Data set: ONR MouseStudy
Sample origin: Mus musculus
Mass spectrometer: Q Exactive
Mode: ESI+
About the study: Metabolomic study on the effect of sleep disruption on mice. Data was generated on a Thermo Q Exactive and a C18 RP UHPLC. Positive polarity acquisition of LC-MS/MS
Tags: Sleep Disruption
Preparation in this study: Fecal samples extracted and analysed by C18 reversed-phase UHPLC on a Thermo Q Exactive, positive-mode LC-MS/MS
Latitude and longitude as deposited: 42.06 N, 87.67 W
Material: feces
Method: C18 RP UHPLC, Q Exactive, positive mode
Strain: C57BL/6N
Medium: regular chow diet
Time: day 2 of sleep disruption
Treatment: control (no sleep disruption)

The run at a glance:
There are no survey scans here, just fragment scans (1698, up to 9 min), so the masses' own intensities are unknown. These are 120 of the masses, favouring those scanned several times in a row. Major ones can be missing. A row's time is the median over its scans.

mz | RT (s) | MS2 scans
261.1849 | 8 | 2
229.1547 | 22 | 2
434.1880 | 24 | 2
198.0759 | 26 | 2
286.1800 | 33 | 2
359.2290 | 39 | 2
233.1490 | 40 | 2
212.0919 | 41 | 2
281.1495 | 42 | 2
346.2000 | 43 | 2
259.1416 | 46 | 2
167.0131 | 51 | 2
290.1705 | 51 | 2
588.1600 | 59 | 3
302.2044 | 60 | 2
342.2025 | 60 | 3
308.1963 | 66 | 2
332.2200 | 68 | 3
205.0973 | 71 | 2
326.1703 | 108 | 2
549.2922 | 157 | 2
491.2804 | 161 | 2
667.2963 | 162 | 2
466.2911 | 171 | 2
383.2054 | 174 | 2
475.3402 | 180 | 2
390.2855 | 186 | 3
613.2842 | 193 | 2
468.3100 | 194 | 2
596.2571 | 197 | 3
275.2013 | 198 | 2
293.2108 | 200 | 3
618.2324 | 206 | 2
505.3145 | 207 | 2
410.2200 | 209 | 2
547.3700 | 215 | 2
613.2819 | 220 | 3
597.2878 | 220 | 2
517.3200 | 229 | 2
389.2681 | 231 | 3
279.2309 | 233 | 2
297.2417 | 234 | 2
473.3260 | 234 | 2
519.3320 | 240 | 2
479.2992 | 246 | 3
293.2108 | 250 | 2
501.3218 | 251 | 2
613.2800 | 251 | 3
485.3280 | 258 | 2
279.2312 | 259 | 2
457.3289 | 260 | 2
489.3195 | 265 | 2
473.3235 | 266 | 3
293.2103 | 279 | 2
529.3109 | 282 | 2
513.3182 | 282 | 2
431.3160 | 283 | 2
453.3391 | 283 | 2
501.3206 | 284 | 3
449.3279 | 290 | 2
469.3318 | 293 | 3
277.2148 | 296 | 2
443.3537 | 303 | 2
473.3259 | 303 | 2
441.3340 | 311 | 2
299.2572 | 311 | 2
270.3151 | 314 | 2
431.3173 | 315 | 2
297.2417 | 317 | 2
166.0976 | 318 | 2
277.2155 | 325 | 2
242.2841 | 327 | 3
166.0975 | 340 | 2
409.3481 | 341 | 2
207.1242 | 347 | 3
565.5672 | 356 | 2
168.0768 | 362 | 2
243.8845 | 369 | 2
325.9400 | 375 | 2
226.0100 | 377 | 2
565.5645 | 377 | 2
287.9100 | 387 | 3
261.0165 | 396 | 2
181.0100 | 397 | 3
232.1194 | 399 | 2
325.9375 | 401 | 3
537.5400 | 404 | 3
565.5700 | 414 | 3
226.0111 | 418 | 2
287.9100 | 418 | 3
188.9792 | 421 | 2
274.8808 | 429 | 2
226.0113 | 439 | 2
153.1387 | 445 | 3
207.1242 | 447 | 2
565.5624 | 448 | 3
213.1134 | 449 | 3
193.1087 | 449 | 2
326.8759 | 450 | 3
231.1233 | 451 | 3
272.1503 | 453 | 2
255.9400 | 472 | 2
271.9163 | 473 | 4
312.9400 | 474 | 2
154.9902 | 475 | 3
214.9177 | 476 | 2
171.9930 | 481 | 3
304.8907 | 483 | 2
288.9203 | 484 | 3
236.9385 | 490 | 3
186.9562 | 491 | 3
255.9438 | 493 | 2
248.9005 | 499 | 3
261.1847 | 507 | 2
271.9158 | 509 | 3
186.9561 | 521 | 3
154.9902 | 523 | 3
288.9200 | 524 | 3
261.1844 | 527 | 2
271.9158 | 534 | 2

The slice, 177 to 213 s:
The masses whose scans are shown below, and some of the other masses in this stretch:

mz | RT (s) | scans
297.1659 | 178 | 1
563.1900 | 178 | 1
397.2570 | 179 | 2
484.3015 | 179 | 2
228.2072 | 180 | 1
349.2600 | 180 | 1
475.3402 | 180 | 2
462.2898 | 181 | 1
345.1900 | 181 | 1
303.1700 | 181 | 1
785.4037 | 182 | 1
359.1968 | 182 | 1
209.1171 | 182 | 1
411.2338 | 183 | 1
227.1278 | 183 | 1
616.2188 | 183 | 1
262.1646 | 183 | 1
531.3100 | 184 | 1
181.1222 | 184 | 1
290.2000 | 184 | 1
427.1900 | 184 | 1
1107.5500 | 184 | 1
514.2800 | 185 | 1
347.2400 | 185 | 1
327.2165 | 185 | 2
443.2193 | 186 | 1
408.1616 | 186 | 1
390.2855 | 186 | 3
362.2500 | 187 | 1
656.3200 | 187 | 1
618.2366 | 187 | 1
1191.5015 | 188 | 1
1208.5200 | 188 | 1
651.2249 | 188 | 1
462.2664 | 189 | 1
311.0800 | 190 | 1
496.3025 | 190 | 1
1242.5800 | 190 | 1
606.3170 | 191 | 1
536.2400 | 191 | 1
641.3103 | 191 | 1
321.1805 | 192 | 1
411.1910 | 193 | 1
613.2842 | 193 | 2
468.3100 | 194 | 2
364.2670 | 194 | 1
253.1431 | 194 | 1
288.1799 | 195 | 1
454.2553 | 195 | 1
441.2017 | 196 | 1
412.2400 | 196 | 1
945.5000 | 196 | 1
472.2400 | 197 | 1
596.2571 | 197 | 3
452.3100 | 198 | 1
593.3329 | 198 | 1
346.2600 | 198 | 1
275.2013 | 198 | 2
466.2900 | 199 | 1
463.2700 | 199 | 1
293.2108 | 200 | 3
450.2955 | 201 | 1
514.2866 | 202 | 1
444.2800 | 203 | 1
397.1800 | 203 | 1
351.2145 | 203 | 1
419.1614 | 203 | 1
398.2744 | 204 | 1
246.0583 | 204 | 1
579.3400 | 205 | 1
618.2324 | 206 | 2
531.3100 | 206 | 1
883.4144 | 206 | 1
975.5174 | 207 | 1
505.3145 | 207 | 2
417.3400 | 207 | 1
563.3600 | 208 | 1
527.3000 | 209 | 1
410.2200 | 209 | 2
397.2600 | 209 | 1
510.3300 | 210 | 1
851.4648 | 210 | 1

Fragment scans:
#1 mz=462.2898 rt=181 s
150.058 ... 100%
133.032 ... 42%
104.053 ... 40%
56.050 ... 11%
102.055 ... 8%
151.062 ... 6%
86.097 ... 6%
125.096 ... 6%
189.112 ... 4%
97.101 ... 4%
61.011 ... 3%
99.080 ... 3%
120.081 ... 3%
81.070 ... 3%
Best ion formula, uncertain: C23H44NO6S+. (p = 0.72).
Peak assignments: m/z 56.050 C3H6N+; m/z 86.097 C5H12N+; m/z 97.101 C7H13+; m/z 102.055 C4H8NO2+; m/z 104.053 C4H10NS+; m/z 125.096 C8H13O+; m/z 133.032 C5H9O2S+; m/z 150.058 C5H12NO2S+; m/z 189.112 C9H17O4+

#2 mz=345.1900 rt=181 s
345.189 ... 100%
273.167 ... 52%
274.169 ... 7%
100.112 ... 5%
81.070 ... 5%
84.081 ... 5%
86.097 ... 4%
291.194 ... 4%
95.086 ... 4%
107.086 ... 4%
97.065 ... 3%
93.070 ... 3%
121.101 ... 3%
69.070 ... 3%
Small ions: 107.086 C8H11+, 100.112 C6H14N+, 95.086 C7H11+, 93.070 C7H9+, 86.097 C5H12N+, 84.081 C5H10N+, 81.070 C6H9+, 69.070 C5H9+.

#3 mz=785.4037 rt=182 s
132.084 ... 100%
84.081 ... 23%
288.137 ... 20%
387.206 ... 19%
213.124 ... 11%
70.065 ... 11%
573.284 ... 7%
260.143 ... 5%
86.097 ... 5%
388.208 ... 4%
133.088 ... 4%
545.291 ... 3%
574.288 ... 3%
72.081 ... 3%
C38H57N8O8S+; most likely C38H56N8O8S as [M+H]+. No structure assigned. (p = 0.78).
Peak assignments: m/z 70.065 C4H8N+; m/z 84.081 C5H10N+; m/z 86.097 C5H12N+; m/z 132.084 C6H14NS+
Ranked candidates for C38H56N8O8S [M+H]+: CSCCC(C(=O)NC(CCC(N)=O)C(=O)NC(C(=O)NC(Cc1c[nH]c2ccccc12)C(=O)N1CCCC1C(=O)N1CCCC1C(=O)O)C(C)C)N(C)C (in silico) (0.10); not listed (0.90)

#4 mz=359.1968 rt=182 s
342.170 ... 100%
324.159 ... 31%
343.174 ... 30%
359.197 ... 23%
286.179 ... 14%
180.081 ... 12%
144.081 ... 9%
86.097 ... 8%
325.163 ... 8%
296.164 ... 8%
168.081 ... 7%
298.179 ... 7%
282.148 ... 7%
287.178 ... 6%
C20H27N2O4+; most likely C20H26N2O4 as [M+H]+. No structure assigned. (p = 0.87).
Peak assignments: m/z 86.097 C5H12N+; m/z 144.081 C10H10N+; m/z 168.081 C12H10N+; m/z 180.081 C13H10N+; m/z 282.148 C18H20NO2+ (loss of C2H7NO2); m/z 286.179 C18H24NO2+ (loss of C2H3NO2); m/z 287.178 C17H23N2O2+ (loss of C3H4O2); m/z 296.164 C19H22NO2+ (loss of CH5NO2); m/z 298.179 C19H24NO2+ (loss of CH3NO2); m/z 324.159 C20H22NO3+ (loss of H2O + NH3); m/z 342.170 C20H24NO4+ (loss of NH3); m/z 359.197 precursor
Ranked candidates for C20H26N2O4 [M+H]+: O=C(O)CCCCCCCC1NC(C(=O)O)Cc2c1[nH]c1ccccc21 (in silico) (0.17); not listed (0.83)

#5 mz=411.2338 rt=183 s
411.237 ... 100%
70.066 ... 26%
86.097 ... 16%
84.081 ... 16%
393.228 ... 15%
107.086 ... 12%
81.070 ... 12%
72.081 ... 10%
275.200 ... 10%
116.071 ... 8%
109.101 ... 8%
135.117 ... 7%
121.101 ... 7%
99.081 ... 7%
Small ions: 135.117 C10H15+, 116.071 C5H10NO2+, 109.101 C8H13+, 107.086 C8H11+, 86.097 C5H12N+, 84.081 C5H10N+, 81.070 C6H9+, 72.081 C4H10N+, 70.066 C4H8N+. Formula candidates: C17H35N2O9+, score 0.16.

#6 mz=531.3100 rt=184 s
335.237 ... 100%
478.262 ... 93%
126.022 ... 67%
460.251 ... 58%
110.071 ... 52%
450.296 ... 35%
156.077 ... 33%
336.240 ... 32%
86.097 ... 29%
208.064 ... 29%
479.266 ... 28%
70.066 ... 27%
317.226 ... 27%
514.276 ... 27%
Tentatively 7-oxo-taurodeoxycholate, CC(CCC(=O)NCCS(=O)(=O)O)C1CCC2C3C(=O)CC4CC(O)CCC4(C)C3CC(O)C12C or a related isomer (C26H43NO7S, [M+NH4]+). (p = 0.51). Likely class: Steroids and steroid derivatives.
Peak assignments: m/z 70.066 C4H8N+; m/z 86.097 C5H12N+; m/z 126.022 C2H8NO3S+; m/z 208.064 C7H14NO4S+; m/z 460.251 C26H38NO4S+; m/z 478.262 C26H40NO5S+ (loss of 2 H2O + NH3)
Ranked candidates for C26H43NO7S [M+NH4]+: 7-oxo-taurodeoxycholate, CC(CCC(=O)NCCS(=O)(=O)O)C1CCC2C3C(=O)CC4CC(O)CCC4(C)C3CC(O)C12C (0.39); not listed (0.61)

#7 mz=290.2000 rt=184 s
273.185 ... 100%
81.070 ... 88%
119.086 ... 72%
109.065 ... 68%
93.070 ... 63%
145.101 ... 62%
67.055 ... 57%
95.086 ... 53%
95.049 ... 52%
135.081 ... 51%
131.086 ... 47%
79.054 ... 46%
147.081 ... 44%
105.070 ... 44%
Small ions: 95.086 C7H11+, 81.070 C6H9+, 79.054 C6H7+, 67.055 C5H7+.

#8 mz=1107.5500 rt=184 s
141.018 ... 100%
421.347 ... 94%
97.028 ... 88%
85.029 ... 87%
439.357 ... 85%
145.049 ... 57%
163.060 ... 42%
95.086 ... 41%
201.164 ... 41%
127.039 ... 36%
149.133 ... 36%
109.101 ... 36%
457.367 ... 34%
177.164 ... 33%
Tentatively CC1(C)CC2C3=CCC4C5(C)CCC(OC6OC(C(=O)O)C(O)C(O)C6OC6OC(CO)C(O)C(O)C6OC6OC(CO)C(O)C(O)C6O)C(C)(CO)C5CCC4(C)C3(C)CCC2(C)C(OC2OCC(O)C(O)C2O)C1O or a related isomer (C53H86O24, [M+H]+). (p = 0.53). Likely class: Prenol lipids.
Peak assignments: m/z 85.029 C4H5O2+; m/z 95.086 C7H11+; m/z 97.028 C5H5O2+; m/z 109.101 C8H13+; m/z 127.039 C6H7O3+; m/z 141.018 C6H5O4+; m/z 145.049 C6H9O4+; m/z 149.133 C11H17+; m/z 163.060 C6H11O5+; m/z 177.164 C13H21+; m/z 201.164 C15H21+; m/z 421.347 C30H45O+; m/z 439.357 C30H47O2+; m/z 457.367 C30H49O3+

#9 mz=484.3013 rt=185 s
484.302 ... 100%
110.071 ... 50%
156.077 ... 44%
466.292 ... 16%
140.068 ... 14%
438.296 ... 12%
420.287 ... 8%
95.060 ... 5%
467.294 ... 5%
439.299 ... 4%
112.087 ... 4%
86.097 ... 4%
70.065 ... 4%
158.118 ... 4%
C24H42N3O7+; most likely C24H41N3O7 as [M+H]+. No structure assigned. (p = 0.77). Likely class: Carboxylic acids and derivatives. A better scan would help confirm this.
Peak assignments: m/z 70.065 C4H8N+; m/z 86.097 C5H12N+; m/z 95.060 C5H7N2+; m/z 110.071 C5H8N3+; m/z 112.087 C5H10N3+; m/z 156.077 C6H10N3O2+; m/z 158.118 C8H16NO2+; m/z 420.287 C23H38N3O4+ (loss of CH2O2 + H2O); m/z 438.296 C23H40N3O5+ (loss of CH2O2); m/z 466.292 C24H40N3O6+ (loss of H2O); m/z 484.302 precursor

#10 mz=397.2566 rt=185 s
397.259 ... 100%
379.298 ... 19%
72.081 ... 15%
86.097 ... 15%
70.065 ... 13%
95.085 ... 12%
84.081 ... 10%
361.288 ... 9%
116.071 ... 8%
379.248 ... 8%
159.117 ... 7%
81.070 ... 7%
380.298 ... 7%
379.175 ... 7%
Losses from the precursor: H2O to 379.248. Small ions: 159.117 C12H15+, 116.071 C5H10NO2+, 95.085 C7H11+, 86.097 C5H12N+, 84.081 C5H10N+, 81.070 C6H9+, 72.081 C4H10N+, 70.065 C4H8N+.

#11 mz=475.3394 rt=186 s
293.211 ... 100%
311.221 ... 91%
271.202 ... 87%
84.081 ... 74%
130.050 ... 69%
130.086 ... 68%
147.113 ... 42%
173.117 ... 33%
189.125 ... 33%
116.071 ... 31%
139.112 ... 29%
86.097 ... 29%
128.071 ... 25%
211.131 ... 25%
Small ions: 130.050 C5H8NO3+, 116.071 C5H10NO2+, 86.097 C5H12N+, 84.081 C5H10N+.

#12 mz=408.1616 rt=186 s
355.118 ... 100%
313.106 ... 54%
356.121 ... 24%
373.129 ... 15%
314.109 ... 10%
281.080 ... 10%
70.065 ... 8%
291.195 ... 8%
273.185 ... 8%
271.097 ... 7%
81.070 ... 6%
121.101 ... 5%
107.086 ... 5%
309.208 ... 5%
C20H26NO8+; most likely C20H22O8 as [M+NH4]+. No structure assigned. (p = 0.71).
Peak assignments: m/z 81.070 C6H9+; m/z 107.086 C8H11+; m/z 271.097 C16H15O4+; m/z 273.185 C18H25O2+; m/z 281.080 C17H13O4+; m/z 313.106 C18H17O5+; m/z 355.118 C20H19O6+ (loss of 2 H2O + NH3); m/z 373.129 C20H21O7+ (loss of H2O + NH3)
Ranked candidates for C20H22O8 [M+NH4]+: COc1cc(CCC(=O)O)cc(-c2cc(CCC(=O)O)cc(OC)c2O)c1O (0.43); COc1ccc(-c2c(C(=O)O)cc(OC)c(OC)c2OC)c(CCC(=O)O)c1 (0.05); not listed (0.52)

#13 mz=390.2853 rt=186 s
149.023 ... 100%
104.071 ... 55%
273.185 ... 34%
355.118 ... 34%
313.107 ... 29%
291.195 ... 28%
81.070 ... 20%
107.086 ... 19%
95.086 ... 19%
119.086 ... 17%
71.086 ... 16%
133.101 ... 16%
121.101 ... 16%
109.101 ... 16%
Best ion formula, uncertain: C20H40NO6+. A better scan would help confirm this. (p = 0.67).
Peak assignments: m/z 71.086 C5H11+; m/z 81.070 C6H9+; m/z 95.086 C7H11+; m/z 104.071 C4H10NO2+; m/z 107.086 C8H11+; m/z 109.101 C8H13+; m/z 119.086 C9H11+; m/z 133.101 C10H13+; m/z 149.023 C8H5O3+; m/z 273.185 C18H25O2+; m/z 291.195 C18H27O3+

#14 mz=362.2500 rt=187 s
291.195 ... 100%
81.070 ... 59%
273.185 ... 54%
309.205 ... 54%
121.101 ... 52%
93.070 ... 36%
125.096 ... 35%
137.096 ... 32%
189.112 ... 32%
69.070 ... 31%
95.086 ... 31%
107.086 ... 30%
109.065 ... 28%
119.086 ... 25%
C18H36NO6+; most likely C18H32O6 as [M+NH4]+. No structure assigned. A better scan would help confirm this. (p = 0.82).
Peak assignments: m/z 69.070 C5H9+; m/z 81.070 C6H9+; m/z 93.070 C7H9+; m/z 95.086 C7H11+; m/z 107.086 C8H11+; m/z 109.065 C7H9O+; m/z 119.086 C9H11+; m/z 125.096 C8H13O+; m/z 137.096 C9H13O+; m/z 189.112 C9H17O4+; m/z 273.185 C18H25O2+; m/z 291.195 C18H27O3+; m/z 309.205 C18H29O4+ (loss of 2 H2O + NH3)
Ranked candidates for C18H32O6 [M+NH4]+: delta14-10-PhytoF, CCC(O)C=CC1OC(C(O)CCCCCCCC(=O)O)CC1O (0.10); delta14-9-PhytoF, CCC(O)C=CC(O)C1CC(O)C(CCCCCCCC(=O)O)O1 (0.05); FA 18:2+4O, CCC(O)C1CC(O)C(C=CC(O)CCCCCCCC(=O)O)O1 (0.05); delta10-13-PhytoF, CCC1OC(C(O)C=CC(O)CCCCCCCC(=O)O)CC1O (0.04); not listed (0.76)

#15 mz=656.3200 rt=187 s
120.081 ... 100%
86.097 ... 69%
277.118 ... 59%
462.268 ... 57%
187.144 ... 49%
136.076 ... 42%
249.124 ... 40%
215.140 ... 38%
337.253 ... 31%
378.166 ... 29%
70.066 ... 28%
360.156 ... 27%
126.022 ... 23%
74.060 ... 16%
Small ions: 120.081 C8H10N+, 86.097 C5H12N+, 74.060 C3H8NO+, 70.066 C4H8N+.

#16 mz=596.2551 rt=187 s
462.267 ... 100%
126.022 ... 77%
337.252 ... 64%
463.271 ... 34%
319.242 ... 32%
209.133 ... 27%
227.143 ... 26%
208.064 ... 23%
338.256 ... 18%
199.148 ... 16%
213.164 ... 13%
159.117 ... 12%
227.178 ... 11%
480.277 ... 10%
Tentatively 3-Sulfocholyltaurine, CC(CCC(=O)NCCS(=O)(=O)O)C1CCC2C3C(O)CC4CC(OS(=O)(=O)O)CCC4(C)C3CC(O)C12C or a related isomer (C26H45NO10S2, [M+H]+). (p = 0.52). Likely class: Steroids and steroid derivatives.
Peak assignments: m/z 126.022 C2H8NO3S+; m/z 159.117 C12H15+; m/z 199.148 C15H19+; m/z 208.064 C7H14NO4S+; m/z 209.133 C16H17+; m/z 213.164 C16H21+; m/z 227.143 C16H19O+; m/z 227.178 C17H23+; m/z 319.242 C24H31+; m/z 337.252 C24H33O+
Ranked candidates for C26H45NO10S2 [M+H]+: 3-Sulfocholyltaurine, CC(CCC(=O)NCCS(=O)(=O)O)C1CCC2C3C(O)CC4CC(OS(=O)(=O)O)CCC4(C)C3CC(O)C12C (0.40); CC(CCC(=O)NCCS(=O)(=O)O)C1CCC2C3C(OS(=O)(=O)O)CC4CC(O)CCC4(C)C3CC(O)C12C (0.13); CC(CCC(=O)NCCS(=O)(=O)O)C1CCC2C3C(OS(=O)(=O)O)C(O)C4CC(O)CCC4(C)C3CCC12C (0.06); not listed (0.41)

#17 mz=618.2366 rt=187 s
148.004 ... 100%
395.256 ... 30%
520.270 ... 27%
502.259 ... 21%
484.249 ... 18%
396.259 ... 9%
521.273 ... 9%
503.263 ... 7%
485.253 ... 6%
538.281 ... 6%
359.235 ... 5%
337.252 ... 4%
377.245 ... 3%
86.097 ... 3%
Tentatively 3-Sulfocholyltaurine, CC(CCC(=O)NCCS(=O)(=O)O)C1CCC2C3C(O)CC4CC(OS(=O)(=O)O)CCC4(C)C3CC(O)C12C or a related isomer (C26H45NO10S2, [M+Na]+). (p = 0.52). Likely class: Steroids and steroid derivatives.
Peak assignments: m/z 520.270 C26H43NNaO6S+ (loss of H2O4S); m/z 538.281 C26H45NNaO7S+ (loss of SO3)
Ranked candidates for C26H45NO10S2 [M+Na]+: 3-Sulfocholyltaurine, CC(CCC(=O)NCCS(=O)(=O)O)C1CCC2C3C(O)CC4CC(OS(=O)(=O)O)CCC4(C)C3CC(O)C12C (0.14); CC(CCC(=O)NCCS(=O)(=O)O)C1CCC2C3C(OS(=O)(=O)O)CC4CC(O)CCC4(C)C3CC(O)C12C (0.09); CC(CCC(=O)NCCS(=O)(=O)O)C1CCC2C3C(OS(=O)(=O)O)C(O)C4CC(O)CCC4(C)C3CCC12C (0.07); not listed (0.70)

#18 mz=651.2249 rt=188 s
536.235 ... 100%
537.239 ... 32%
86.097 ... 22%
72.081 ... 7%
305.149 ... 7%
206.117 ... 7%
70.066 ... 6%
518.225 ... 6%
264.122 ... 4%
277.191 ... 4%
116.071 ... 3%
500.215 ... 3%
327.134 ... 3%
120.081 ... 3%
Small ions: 86.097 C5H12N+, 72.081 C4H10N+, 70.066 C4H8N+.

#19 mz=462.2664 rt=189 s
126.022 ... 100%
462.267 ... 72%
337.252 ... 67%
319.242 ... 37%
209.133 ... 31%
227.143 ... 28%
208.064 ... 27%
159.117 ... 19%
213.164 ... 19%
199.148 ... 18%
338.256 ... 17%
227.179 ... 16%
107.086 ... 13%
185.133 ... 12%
Best ion formula, uncertain: C26H40NO4S+. (p = 0.64).
Peak assignments: m/z 107.086 C8H11+; m/z 126.022 C2H8NO3S+; m/z 159.117 C12H15+; m/z 185.133 C14H17+; m/z 199.148 C15H19+; m/z 208.064 C7H14NO4S+; m/z 209.133 C16H17+; m/z 213.164 C16H21+; m/z 227.143 C16H19O+; m/z 227.179 C17H23+; m/z 319.242 C24H31+; m/z 337.252 C24H33O+; m/z 462.267 precursor

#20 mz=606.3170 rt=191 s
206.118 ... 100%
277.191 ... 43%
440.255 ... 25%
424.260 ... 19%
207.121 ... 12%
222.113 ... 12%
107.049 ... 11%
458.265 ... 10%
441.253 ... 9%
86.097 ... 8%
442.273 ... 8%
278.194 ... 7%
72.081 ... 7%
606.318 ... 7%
Best ion formula, uncertain: C34H44N3O7+. (p = 0.62).
Peak assignments: m/z 72.081 C4H10N+; m/z 86.097 C5H12N+; m/z 107.049 C7H7O+; m/z 206.118 C12H16NO2+; m/z 222.113 C12H16NO3+; m/z 277.191 C16H25N2O2+; m/z 424.260 C25H34N3O3+; m/z 440.255 C25H34N3O4+; m/z 441.253 C29H33N2O2+; m/z 458.265 C25H36N3O5+; m/z 606.318 precursor
Ranked candidates for C34H43N3O7 [M+H]+: O=C(CCc1ccc(O)cc1)NCCCCN(CCCNC(=O)CCc1ccc(O)cc1)C(=O)CCc1ccc(O)c(O)c1 (in silico) (0.06); O=C(CCc1ccc(O)c(O)c1)NCCCCN(CCCNC(=O)CCc1ccc(O)cc1)C(=O)CCc1ccc(O)cc1 (in silico) (0.04); not listed (0.90)

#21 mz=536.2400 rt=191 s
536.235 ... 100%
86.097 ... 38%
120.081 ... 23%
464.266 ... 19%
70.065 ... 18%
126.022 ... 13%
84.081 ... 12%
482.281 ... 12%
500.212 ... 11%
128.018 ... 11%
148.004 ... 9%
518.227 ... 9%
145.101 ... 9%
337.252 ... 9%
Small ions: 145.101 C11H13+, 120.081 C8H10N+, 86.097 C5H12N+, 84.081 C5H10N+, 70.065 C4H8N+.

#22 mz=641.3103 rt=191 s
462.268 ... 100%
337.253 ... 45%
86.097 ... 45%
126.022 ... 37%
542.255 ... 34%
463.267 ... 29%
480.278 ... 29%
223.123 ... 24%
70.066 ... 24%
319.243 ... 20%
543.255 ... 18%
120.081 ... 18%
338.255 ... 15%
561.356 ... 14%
Losses from the precursor: SO3 to 561.356. Small ions: 120.081 C8H10N+, 86.097 C5H12N+, 70.066 C4H8N+.

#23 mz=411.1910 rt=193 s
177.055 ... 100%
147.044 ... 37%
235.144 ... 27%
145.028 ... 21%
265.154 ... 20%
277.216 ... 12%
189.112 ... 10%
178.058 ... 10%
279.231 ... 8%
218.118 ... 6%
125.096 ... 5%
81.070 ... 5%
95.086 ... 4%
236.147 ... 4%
Likely COc1cc(C=CC(=O)NCCCCNC(=O)C=Cc2ccc(O)cc2)ccc1O (C23H26N2O5, [M+H]+). (p = 0.71). Likely class: Cinnamic acids and derivatives.
Peak assignments: m/z 81.070 C6H9+; m/z 95.086 C7H11+; m/z 125.096 C8H13O+; m/z 145.028 C9H5O2+; m/z 147.044 C9H7O2+ coumaroyl acylium; m/z 177.055 C10H9O3+ feruloyl acylium; m/z 189.112 C9H17O4+; m/z 218.118 C13H16NO2+; m/z 235.144 C13H19N2O2+; m/z 265.154 C14H21N2O3+
Ranked candidates for C23H26N2O5 [M+H]+: COc1cc(C=CC(=O)NCCCCNC(=O)C=Cc2ccc(O)cc2)ccc1O (0.71); Coumaroyl feruloylputrescine, COc1cc(C=CC(=O)N(CCCCN)C(=O)C=Cc2ccc(O)cc2)ccc1O (0.04); not listed (0.25)

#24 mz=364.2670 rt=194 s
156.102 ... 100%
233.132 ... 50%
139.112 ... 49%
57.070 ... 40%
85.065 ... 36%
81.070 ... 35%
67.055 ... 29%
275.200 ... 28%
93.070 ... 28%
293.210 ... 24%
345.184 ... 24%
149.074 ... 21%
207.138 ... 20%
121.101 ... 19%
Best ion formula, uncertain: C18H38NO6+. A better scan would help confirm this. (p = 0.83).
Peak assignments: m/z 57.070 C4H9+; m/z 67.055 C5H7+; m/z 81.070 C6H9+; m/z 85.065 C5H9O+; m/z 93.070 C7H9+; m/z 139.112 C9H15O+; m/z 156.102 C8H14NO2+; m/z 275.200 C18H27O2+; m/z 293.210 C18H29O3+

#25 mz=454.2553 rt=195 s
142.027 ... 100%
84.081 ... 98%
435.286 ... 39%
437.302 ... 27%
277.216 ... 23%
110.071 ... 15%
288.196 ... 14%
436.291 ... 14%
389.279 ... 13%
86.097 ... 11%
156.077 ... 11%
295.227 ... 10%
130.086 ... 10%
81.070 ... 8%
Small ions: 86.097 C5H12N+, 84.081 C5H10N+, 81.070 C6H9+.

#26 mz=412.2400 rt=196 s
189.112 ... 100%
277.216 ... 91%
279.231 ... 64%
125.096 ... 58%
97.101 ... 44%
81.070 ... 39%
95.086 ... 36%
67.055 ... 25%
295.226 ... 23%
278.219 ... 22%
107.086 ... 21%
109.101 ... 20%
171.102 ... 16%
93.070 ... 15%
Small ions: 109.101 C8H13+, 107.086 C8H11+, 97.101 C7H13+, 95.086 C7H11+, 93.070 C7H9+, 81.070 C6H9+, 67.055 C5H7+.

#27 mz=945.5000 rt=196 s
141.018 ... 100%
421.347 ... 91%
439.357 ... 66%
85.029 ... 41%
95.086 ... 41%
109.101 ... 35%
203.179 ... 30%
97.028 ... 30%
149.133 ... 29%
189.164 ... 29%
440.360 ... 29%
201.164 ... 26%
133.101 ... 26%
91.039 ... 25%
Small ions: 149.133 C11H17+, 133.101 C10H13+, 109.101 C8H13+, 95.086 C7H11+, 91.039 C3H7O3+, 85.029 C4H5O2+.

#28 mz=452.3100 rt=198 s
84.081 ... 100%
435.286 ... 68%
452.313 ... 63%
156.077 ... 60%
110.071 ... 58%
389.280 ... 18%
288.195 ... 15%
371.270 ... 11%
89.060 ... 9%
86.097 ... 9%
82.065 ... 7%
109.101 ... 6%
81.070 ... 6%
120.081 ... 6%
C24H42N3O5+; most likely C24H41N3O5 as [M+H]+. No structure assigned. (p = 0.74).
Peak assignments: m/z 81.070 C6H9+; m/z 82.065 C5H8N+; m/z 84.081 C5H10N+; m/z 86.097 C5H12N+; m/z 109.101 C8H13+; m/z 110.071 C5H8N3+; m/z 120.081 C8H10N+; m/z 156.077 C6H10N3O2+; m/z 288.195 C18H26NO2+; m/z 371.270 C23H35N2O2+; m/z 389.280 C23H37N2O3+ (loss of CH5NO2); m/z 435.286 C24H39N2O5+ (loss of NH3); m/z 452.313 precursor
Ranked candidates for C24H41N3O5 [M+H]+: O=C(O)CCCCCCCCCCCCCCCCC(=O)NC(Cc1cnc[nH]1)C(=O)O (in silico) (0.07); O=C(CCCCCCCC1OC1CCCCCCCCO)NC(Cc1cnc[nH]1)C(=O)O (in silico) (0.05); not listed (0.88)

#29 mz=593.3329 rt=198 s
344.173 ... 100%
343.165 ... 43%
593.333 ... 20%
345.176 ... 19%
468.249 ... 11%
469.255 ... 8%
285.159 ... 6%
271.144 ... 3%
C33H45N4O6+; most likely C33H44N4O6 as [M+H]+. No structure assigned. (p = 0.74). Likely class: Tetrapyrroles and derivatives.
Peak assignments: m/z 285.159 C17H21N2O2+; m/z 343.165 C19H23N2O4+; m/z 468.249 C26H34N3O5+; m/z 469.255 C28H37O6+; m/z 593.333 precursor
Ranked candidates for C33H44N4O6 [M+H]+: CCC1=C(C)C(Cc2[nH]c(C=C3N=C(CC4NC(=O)C(C)C4CC)C(C)=C3CCC(=O)O)c(CCC(=O)O)c2C)NC1=O (in silico) (0.16); not listed (0.84)

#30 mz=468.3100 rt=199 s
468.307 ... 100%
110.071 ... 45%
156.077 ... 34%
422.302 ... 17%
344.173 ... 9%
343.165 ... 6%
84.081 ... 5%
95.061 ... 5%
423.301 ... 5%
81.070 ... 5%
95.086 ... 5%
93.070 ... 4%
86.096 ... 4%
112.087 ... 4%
Best ion formula, uncertain: C24H42N3O6+. Another ion of the same compound would help confirm this. (p = 0.52).
Peak assignments: m/z 81.070 C6H9+; m/z 84.081 C5H10N+; m/z 86.096 C5H12N+; m/z 93.070 C7H9+; m/z 95.061 C5H7N2+; m/z 95.086 C7H11+; m/z 110.071 C5H8N3+; m/z 112.087 C5H10N3+; m/z 156.077 C6H10N3O2+; m/z 422.302 C23H40N3O4+ (loss of CH2O2); m/z 468.307 precursor

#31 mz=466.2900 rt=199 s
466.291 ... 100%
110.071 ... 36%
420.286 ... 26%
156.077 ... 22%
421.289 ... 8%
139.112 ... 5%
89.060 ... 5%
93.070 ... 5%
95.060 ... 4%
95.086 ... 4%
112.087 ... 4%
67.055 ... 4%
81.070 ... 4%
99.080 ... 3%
Best ion formula, uncertain: C24H40N3O6+. (p = 0.64).
Peak assignments: m/z 67.055 C5H7+; m/z 81.070 C6H9+; m/z 93.070 C7H9+; m/z 95.060 C5H7N2+; m/z 95.086 C7H11+; m/z 99.080 C6H11O+; m/z 110.071 C5H8N3+; m/z 112.087 C5H10N3+; m/z 139.112 C9H15O+; m/z 156.077 C6H10N3O2+; m/z 420.286 C23H38N3O4+ (loss of CH2O2); m/z 466.291 precursor

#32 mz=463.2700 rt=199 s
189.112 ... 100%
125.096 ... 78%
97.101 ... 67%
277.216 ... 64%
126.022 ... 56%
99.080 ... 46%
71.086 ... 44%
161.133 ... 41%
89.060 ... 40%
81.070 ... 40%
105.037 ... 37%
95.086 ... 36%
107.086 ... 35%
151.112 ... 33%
Small ions: 161.133 C12H17+, 107.086 C8H11+, 97.101 C7H13+, 95.086 C7H11+, 89.060 C4H9O2+, 81.070 C6H9+, 71.086 C5H11+.

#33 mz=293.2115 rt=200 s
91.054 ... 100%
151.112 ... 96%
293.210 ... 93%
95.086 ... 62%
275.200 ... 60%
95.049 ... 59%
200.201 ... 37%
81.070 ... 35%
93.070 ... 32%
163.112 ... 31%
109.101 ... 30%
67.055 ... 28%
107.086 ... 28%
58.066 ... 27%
Ion formula C18H29O3+; adduct and structure open. (p = 0.97). Likely class: Fatty Acyls. A better scan would help confirm this.
Peak assignments: m/z 67.055 C5H7+; m/z 81.070 C6H9+; m/z 91.054 C7H7+; m/z 93.070 C7H9+; m/z 95.049 C6H7O+; m/z 95.086 C7H11+; m/z 107.086 C8H11+; m/z 109.101 C8H13+; m/z 151.112 C10H15O+; m/z 163.112 C11H15O+; m/z 275.200 C18H27O2+ (loss of H2O); m/z 293.210 precursor

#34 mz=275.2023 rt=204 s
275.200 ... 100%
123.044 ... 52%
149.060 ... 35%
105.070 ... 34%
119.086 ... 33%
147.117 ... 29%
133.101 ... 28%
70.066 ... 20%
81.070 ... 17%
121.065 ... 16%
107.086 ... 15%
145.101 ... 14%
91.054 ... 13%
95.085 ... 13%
Small ions: 147.117 C11H15+, 145.101 C11H13+, 133.101 C10H13+, 119.086 C9H11+, 107.086 C8H11+, 105.070 C8H9+, 95.085 C7H11+, 91.054 C7H7+, 81.070 C6H9+, 70.066 C4H8N+.

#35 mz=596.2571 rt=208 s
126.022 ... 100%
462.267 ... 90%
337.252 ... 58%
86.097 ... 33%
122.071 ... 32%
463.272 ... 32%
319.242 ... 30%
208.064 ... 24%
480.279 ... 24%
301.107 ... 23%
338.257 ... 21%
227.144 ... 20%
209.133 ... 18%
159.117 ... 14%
Tentatively 3-Sulfocholyltaurine, CC(CCC(=O)NCCS(=O)(=O)O)C1CCC2C3C(O)CC4CC(OS(=O)(=O)O)CCC4(C)C3CC(O)C12C or a related isomer (C26H45NO10S2, [M+H]+). (p = 0.51). Likely class: Steroids and steroid derivatives.
Peak assignments: m/z 86.097 C5H12N+; m/z 126.022 C2H8NO3S+; m/z 159.117 C12H15+; m/z 208.064 C7H14NO4S+; m/z 209.133 C16H17+; m/z 227.144 C16H19O+; m/z 319.242 C24H31+; m/z 337.252 C24H33O+
Ranked candidates for C26H45NO10S2 [M+H]+: 3-Sulfocholyltaurine, CC(CCC(=O)NCCS(=O)(=O)O)C1CCC2C3C(O)CC4CC(OS(=O)(=O)O)CCC4(C)C3CC(O)C12C (0.14); not listed (0.86)

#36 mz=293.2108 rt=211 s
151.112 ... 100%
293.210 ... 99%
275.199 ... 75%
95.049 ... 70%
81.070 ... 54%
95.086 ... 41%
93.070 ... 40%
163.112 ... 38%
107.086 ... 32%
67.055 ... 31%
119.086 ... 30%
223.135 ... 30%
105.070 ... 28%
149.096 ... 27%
Ion formula C18H29O3+; adduct and structure open. (p = 0.98). Likely class: Fatty Acyls. A better scan would help confirm this.
Peak assignments: m/z 67.055 C5H7+; m/z 81.070 C6H9+; m/z 93.070 C7H9+; m/z 95.049 C6H7O+; m/z 95.086 C7H11+; m/z 105.070 C8H9+; m/z 107.086 C8H11+; m/z 119.086 C9H11+; m/z 149.096 C10H13O+; m/z 151.112 C10H15O+; m/z 163.112 C11H15O+; m/z 223.135 C13H19O3+ (loss of C5H10); m/z 275.199 C18H27O2+ (loss of H2O); m/z 293.210 precursor

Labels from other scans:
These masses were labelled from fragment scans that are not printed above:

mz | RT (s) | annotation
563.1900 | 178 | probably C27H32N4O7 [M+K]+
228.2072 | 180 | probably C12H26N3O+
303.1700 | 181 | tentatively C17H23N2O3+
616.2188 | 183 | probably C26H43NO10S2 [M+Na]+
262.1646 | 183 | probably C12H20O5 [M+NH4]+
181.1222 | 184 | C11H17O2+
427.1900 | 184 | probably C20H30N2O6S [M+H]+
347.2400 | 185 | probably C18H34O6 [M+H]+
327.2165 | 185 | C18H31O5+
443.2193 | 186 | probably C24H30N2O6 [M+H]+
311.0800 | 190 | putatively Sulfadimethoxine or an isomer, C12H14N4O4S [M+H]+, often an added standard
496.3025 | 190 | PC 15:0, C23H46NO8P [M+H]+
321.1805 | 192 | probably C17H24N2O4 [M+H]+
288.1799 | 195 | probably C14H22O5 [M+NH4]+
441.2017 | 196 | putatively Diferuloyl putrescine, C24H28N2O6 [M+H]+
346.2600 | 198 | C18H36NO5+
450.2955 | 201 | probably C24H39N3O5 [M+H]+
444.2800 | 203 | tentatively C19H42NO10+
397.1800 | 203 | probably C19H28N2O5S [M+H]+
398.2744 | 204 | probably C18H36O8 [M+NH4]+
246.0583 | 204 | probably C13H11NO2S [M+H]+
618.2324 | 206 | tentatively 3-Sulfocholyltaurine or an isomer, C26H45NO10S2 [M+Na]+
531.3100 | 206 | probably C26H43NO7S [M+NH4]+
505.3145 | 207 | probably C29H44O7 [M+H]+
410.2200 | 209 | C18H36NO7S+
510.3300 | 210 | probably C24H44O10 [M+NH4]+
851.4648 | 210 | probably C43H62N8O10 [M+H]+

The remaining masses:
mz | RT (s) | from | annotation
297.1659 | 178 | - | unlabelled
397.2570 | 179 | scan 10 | unlabelled
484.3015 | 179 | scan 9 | probably C24H41N3O7 [M+H]+
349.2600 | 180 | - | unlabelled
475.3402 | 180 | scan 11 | unlabelled
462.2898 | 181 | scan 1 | tentatively C23H44NO6S+
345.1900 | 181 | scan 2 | unlabelled
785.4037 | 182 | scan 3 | probably C38H56N8O8S [M+H]+
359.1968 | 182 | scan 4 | probably C20H26N2O4 [M+H]+
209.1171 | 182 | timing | probably [M+H-2H2O]+ of the molecule that gives 262.1646 (C12H20O5)
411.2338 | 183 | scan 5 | unlabelled
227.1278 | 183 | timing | probably [M+H-H2O]+ of the molecule that gives 262.1646 (C12H20O5)
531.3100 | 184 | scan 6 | tentatively 7-oxo-taurodeoxycholate or an isomer, C26H43NO7S [M+NH4]+
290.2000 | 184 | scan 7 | unlabelled
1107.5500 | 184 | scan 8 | tentatively CC1(C)CC2C3=CCC4C5(C)CCC(OC6OC(C(=O)O)C(O)C(O)C6OC6OC(CO)C(O)C(O)C6OC6OC(CO)C(O)C(O)C6O)C(C)(CO)C5CCC4(C)C3(C)CCC2(C)C(OC2OCC(O)C(O)C2O)C1O or an isomer, C53H86O24 [M+H]+
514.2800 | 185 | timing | probably [M+H]+ of the molecule that gives 531.3100 (tentatively 7-oxo-taurodeoxycholate or an isomer)
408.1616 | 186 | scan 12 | probably C20H22O8 [M+NH4]+
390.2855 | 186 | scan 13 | tentatively C20H40NO6+
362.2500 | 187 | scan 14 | probably C18H32O6 [M+NH4]+
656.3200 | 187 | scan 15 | unlabelled
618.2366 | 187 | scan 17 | tentatively 3-Sulfocholyltaurine or an isomer, C26H45NO10S2 [M+Na]+
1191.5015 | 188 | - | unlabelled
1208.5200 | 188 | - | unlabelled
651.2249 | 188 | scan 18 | unlabelled
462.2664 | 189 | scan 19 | tentatively C26H40NO4S+
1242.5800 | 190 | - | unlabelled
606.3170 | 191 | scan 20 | tentatively C34H44N3O7+
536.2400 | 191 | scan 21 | unlabelled
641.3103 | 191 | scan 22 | unlabelled
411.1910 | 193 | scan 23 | likely COc1cc(C=CC(=O)NCCCCNC(=O)C=Cc2ccc(O)cc2)ccc1O, C23H26N2O5 [M+H]+
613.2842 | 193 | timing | probably [M+NH4]+ of the molecule that gives 596.2571 (tentatively 3-Sulfocholyltaurine or an isomer)
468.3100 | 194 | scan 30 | tentatively C24H42N3O6+
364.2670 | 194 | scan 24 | tentatively C18H38NO6+
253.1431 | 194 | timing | probably [M+H-H2O]+ of the molecule that gives 288.1799 (C14H22O5)
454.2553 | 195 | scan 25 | unlabelled
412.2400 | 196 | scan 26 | unlabelled
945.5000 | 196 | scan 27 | unlabelled
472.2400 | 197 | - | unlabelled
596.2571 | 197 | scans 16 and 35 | tentatively 3-Sulfocholyltaurine or an isomer, C26H45NO10S2 [M+H]+
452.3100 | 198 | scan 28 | probably C24H41N3O5 [M+H]+
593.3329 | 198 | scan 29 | probably C33H44N4O6 [M+H]+
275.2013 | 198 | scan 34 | unlabelled
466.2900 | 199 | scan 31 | tentatively C24H40N3O6+
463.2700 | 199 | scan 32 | unlabelled
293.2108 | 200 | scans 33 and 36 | probably C18H29O3+
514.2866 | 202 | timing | probably [M+H]+ of the molecule that gives 531.3100 (C26H43NO7S)
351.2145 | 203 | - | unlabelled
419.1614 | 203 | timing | probably [M+Na]+ of the molecule that gives 397.1800 (C19H28N2O5S)
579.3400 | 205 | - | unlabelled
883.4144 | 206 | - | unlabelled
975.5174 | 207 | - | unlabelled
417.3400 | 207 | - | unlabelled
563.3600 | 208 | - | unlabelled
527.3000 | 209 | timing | probably [M+Na]+ of the molecule that gives 505.3145 (C29H44O7)
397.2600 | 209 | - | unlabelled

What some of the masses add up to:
- At 183 s, 3 masses probably come from one molecule, C12H20O5: 262.1646 [M+NH4]+, 227.1278 [M+H-H2O]+ and 209.1171 [M+H-2H2O]+.
- At 184 s, 2 masses probably come from one molecule, tentatively 7-oxo-taurodeoxycholate or an isomer (C26H43NO7S): 531.3100 [M+NH4]+ and 514.2800 [M+H]+.
- At 195 s, 2 masses probably come from one molecule, C14H22O5: 288.1799 [M+NH4]+ and 253.1431 [M+H-H2O]+.
- At 197 s, 2 masses probably come from one molecule, tentatively 3-Sulfocholyltaurine or an isomer (C26H45NO10S2): 596.2571 [M+H]+ and 613.2842 [M+NH4]+.
- At 203 s, 2 masses probably come from one molecule, C19H28N2O5S: 397.1800 [M+H]+ and 419.1614 [M+Na]+.
- At 206 s, 2 masses probably come from one molecule, C26H43NO7S: 531.3100 [M+NH4]+ and 514.2866 [M+H]+.
- At 207 s, 2 masses probably come from one molecule, C29H44O7: 505.3145 [M+H]+ and 527.3000 [M+Na]+.